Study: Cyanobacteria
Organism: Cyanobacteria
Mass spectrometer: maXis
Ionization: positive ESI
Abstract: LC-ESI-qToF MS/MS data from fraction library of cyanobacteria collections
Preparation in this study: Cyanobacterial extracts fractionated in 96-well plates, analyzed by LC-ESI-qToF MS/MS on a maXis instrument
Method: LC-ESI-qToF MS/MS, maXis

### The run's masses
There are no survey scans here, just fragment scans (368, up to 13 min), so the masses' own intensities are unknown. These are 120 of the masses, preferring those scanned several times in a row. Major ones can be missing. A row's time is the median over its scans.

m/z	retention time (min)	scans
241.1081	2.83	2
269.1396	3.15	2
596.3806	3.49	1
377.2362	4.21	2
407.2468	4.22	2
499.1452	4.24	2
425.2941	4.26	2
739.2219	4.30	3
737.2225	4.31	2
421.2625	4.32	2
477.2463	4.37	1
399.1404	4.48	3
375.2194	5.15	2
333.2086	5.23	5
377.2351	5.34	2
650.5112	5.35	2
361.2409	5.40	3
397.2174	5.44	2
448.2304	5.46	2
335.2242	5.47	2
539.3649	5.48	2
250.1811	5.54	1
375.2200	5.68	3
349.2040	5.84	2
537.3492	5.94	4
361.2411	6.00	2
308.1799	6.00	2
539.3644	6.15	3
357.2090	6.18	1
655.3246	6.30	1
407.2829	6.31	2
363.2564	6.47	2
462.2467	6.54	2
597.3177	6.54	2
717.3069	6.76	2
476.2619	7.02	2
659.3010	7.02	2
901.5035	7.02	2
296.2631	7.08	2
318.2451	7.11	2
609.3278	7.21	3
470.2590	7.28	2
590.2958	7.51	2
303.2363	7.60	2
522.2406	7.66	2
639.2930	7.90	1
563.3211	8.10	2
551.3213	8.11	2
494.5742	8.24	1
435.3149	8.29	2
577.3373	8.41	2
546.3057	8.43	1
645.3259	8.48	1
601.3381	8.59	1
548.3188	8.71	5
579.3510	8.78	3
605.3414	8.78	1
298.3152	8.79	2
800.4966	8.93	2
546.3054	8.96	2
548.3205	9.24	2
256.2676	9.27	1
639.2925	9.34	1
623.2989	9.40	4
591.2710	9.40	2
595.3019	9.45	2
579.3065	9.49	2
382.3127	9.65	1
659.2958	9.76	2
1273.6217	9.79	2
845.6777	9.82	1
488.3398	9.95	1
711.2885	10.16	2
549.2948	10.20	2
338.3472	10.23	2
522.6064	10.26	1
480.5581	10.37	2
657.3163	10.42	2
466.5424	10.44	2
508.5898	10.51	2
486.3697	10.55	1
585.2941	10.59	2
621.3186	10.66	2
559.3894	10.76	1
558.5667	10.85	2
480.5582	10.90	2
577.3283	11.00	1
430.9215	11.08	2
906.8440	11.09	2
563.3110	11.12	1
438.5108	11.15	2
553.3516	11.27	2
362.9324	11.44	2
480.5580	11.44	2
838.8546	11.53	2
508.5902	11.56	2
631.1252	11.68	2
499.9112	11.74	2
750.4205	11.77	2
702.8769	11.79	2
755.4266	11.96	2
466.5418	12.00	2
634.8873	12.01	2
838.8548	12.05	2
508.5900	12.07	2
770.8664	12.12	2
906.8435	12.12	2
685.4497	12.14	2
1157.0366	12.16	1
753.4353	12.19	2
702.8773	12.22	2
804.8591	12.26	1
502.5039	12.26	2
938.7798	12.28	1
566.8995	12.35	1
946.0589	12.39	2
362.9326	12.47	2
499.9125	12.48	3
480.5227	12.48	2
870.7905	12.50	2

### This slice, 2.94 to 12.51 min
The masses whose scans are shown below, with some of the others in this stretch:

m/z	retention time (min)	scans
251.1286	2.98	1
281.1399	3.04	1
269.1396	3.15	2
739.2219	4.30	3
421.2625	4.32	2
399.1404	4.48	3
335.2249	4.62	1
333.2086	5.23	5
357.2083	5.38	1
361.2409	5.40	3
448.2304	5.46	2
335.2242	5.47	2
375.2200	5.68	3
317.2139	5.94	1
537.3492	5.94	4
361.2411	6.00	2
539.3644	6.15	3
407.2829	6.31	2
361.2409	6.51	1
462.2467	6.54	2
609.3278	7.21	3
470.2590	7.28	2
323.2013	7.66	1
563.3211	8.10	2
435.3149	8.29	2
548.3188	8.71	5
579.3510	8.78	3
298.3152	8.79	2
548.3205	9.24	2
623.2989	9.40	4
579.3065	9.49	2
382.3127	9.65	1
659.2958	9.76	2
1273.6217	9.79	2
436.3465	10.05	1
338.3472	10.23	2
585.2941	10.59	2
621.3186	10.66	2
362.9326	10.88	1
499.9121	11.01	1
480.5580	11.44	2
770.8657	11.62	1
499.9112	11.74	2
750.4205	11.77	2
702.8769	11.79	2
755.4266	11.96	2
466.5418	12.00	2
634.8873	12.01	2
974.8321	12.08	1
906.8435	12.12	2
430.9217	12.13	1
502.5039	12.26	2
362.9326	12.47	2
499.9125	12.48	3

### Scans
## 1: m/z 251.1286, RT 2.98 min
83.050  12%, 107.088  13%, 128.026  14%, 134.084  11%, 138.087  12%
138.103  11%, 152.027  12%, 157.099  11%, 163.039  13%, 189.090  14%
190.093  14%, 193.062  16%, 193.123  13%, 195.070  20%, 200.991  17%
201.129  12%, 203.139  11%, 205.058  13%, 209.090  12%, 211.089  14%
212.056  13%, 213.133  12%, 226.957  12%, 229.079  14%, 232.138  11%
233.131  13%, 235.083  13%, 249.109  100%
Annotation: Ion formula probably C12H20NaO4+. A better scan would help confirm this.

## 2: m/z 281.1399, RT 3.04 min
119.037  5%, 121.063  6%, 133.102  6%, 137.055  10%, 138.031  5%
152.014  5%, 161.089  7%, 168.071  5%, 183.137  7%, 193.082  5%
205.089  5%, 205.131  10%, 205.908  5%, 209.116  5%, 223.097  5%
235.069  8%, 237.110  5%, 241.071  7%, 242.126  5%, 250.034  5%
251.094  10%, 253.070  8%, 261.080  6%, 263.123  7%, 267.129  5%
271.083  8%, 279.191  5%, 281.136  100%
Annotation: Ion formula probably C15H21O5+. A better scan would help confirm this.

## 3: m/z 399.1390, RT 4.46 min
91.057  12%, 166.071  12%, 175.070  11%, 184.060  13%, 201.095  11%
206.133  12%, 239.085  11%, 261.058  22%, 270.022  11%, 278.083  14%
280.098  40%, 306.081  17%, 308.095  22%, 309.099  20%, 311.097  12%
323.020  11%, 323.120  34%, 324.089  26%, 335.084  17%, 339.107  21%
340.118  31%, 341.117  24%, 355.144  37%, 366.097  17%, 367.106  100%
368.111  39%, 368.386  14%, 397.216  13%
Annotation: Likely formula C24H18N2O4 ([M+H]+, ion C24H19N2O4+). A better scan would help confirm this. Confidence 0.90.
Peak assignments:
- 184.060 C8H10NO4+
- 239.085 C19H11+
- 280.098 C17H14NO3+
- 323.120 C22H15N2O+
- 341.117 C23H17O3+
- 355.144 C23H19N2O2+
- 367.106 C23H15N2O3+

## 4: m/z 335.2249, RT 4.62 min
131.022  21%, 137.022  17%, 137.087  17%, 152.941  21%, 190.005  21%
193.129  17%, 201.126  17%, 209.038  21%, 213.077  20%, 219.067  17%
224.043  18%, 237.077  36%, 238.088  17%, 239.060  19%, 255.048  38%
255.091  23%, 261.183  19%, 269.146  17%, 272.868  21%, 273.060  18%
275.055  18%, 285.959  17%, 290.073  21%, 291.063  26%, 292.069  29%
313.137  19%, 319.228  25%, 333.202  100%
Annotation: Ion formula probably C20H31O4+. A better scan would help confirm this.

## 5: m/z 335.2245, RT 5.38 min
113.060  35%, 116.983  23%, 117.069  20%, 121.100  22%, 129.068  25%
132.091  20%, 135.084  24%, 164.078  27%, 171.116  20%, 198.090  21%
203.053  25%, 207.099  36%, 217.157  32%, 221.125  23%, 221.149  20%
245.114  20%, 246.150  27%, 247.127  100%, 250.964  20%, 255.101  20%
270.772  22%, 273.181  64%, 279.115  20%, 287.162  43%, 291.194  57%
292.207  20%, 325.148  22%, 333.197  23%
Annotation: Ion formula probably C20H31O4+. A better scan would help confirm this.

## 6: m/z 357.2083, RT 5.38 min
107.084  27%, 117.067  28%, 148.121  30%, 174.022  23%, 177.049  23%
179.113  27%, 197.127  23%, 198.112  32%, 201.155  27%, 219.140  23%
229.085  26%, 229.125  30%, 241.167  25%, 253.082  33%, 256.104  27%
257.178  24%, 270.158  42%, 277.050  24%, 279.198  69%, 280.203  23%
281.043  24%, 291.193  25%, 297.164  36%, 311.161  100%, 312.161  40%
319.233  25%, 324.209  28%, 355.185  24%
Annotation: Ion formula probably C20H30NaO4+. A better scan would help confirm this. Some main peaks are unassigned, so the spectrum may be mixed.

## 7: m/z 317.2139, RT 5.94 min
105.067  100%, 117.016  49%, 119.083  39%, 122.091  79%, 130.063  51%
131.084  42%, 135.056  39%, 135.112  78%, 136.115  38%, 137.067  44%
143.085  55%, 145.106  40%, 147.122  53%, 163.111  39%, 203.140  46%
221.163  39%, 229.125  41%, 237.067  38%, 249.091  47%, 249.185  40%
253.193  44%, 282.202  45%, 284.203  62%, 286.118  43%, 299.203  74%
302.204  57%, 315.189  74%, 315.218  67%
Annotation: Ion formula probably C20H29O3+. A better scan would help confirm this.

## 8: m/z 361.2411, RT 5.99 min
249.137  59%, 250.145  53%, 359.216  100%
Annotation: Ion formula probably C22H33O4+. A better scan would help confirm this.

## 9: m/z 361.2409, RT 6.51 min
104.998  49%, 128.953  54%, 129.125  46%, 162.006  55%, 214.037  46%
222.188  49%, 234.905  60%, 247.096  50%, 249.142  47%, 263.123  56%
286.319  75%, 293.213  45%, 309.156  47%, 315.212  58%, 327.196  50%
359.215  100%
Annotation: Ion formula probably C22H33O4+. Another ion of the same compound would help confirm this.

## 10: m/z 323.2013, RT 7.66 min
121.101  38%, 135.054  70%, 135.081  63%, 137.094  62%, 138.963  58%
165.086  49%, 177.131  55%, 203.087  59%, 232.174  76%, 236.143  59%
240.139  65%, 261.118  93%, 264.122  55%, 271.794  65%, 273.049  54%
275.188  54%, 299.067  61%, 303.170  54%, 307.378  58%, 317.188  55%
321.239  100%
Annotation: Ion formula probably C20H28NaO2+. Another ion of the same compound would help confirm this.

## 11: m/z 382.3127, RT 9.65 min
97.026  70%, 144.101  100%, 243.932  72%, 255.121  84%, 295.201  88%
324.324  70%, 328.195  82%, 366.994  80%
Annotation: Ion formula probably C24H41NNaO+. Another ion of the same compound would help confirm this.

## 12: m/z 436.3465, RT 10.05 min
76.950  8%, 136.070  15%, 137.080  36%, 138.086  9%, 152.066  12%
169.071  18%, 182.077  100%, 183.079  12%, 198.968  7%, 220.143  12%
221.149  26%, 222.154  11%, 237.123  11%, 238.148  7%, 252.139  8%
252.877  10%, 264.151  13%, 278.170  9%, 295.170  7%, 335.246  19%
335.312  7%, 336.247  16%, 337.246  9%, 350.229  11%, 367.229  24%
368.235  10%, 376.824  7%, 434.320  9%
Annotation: Ion formula probably C26H46NO4+. A better scan would help confirm this. Some main peaks are unassigned, so the spectrum may be mixed.

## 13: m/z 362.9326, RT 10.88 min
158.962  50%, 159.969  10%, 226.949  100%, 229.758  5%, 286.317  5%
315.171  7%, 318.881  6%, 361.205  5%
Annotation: Likely inorganic or metal-containing ion. Confidence 0.80.

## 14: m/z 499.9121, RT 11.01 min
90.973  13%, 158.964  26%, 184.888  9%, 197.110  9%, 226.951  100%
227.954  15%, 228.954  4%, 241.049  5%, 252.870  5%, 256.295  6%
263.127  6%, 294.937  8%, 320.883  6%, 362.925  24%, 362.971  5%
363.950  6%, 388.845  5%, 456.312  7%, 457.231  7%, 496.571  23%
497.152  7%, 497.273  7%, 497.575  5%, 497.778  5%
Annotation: Likely inorganic or metal-containing ion. Confidence 0.80.

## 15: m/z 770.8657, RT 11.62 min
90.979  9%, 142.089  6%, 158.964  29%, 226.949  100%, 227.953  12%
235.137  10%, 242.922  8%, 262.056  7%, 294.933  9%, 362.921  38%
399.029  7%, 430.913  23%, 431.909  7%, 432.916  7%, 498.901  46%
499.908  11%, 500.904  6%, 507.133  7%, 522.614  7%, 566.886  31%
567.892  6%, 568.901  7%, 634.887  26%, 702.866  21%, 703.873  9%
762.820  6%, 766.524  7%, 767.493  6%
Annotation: Reads as salt cluster ion (C11H7O18F6Na10+). Confidence 0.90.

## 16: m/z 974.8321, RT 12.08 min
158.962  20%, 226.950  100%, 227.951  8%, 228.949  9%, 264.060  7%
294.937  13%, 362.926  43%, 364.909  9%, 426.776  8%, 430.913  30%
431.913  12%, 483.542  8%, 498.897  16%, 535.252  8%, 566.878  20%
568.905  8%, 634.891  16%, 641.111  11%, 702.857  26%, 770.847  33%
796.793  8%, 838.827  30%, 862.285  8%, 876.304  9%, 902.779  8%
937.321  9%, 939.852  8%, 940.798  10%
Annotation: Ion formula probably C58H113NNaO8+. Another ion of the same compound would help confirm this. Some main peaks are unassigned, so the spectrum may be mixed.

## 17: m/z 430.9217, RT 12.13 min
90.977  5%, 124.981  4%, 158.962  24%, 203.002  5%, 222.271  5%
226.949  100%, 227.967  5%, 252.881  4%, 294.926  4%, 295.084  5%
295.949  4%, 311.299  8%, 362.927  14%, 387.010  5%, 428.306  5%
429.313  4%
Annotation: Likely inorganic or metal-containing ion. Confidence 0.80.

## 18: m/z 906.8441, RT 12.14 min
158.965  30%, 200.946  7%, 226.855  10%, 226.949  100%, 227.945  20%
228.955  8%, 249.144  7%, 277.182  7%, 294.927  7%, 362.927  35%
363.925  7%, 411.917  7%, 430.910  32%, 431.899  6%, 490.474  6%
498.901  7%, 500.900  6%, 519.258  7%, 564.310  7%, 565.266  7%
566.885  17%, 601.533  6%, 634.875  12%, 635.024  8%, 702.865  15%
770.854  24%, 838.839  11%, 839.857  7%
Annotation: Ion formula probably C57H112NO6+. A better scan would help confirm this. Some main peaks are unassigned, so the spectrum may be mixed.

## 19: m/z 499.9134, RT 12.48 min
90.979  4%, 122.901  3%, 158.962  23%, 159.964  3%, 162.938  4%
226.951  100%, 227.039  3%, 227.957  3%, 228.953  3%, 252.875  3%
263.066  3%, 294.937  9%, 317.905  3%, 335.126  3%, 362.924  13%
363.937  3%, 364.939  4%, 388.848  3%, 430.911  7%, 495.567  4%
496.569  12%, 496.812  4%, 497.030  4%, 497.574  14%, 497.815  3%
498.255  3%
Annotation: Likely inorganic or metal-containing ion. Confidence 0.80.

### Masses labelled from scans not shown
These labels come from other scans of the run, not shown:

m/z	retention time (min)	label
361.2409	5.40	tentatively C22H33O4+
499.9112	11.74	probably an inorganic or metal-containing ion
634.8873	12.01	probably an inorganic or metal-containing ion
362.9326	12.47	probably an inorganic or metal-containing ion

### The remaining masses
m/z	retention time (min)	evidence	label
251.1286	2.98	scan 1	tentatively C12H20NaO4+
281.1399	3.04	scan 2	tentatively C15H21O5+
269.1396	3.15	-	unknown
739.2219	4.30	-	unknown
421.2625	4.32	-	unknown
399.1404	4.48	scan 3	probably C24H18N2O4 [M+H]+
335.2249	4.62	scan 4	tentatively C20H31O4+
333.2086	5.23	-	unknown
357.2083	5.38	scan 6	tentatively C20H30NaO4+ (the spectrum may be mixed)
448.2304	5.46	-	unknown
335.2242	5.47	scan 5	tentatively C20H31O4+
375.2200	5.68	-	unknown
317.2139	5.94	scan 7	tentatively C20H29O3+
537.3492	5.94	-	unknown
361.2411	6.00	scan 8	tentatively C22H33O4+
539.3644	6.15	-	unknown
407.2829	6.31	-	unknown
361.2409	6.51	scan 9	tentatively C22H33O4+
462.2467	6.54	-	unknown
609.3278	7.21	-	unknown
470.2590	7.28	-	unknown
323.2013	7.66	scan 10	tentatively C20H28NaO2+
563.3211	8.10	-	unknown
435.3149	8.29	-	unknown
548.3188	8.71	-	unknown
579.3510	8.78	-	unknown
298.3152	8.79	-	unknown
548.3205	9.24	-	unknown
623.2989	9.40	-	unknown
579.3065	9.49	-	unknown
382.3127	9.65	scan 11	tentatively C24H41NNaO+
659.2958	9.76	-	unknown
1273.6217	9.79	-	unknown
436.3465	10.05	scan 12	tentatively C26H46NO4+ (the spectrum may be mixed)
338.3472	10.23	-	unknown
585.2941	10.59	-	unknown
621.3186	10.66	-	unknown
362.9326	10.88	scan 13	probably an inorganic or metal-containing ion
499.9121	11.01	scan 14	probably an inorganic or metal-containing ion
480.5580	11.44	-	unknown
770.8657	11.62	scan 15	probably a salt cluster ion
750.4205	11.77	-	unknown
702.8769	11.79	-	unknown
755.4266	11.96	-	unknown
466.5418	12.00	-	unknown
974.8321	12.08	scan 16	tentatively C58H113NNaO8+ (the spectrum may be mixed)
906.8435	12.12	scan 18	tentatively C57H112NO6+ (the spectrum may be mixed)
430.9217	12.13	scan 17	probably an inorganic or metal-containing ion
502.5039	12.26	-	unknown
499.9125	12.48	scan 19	probably an inorganic or metal-containing ion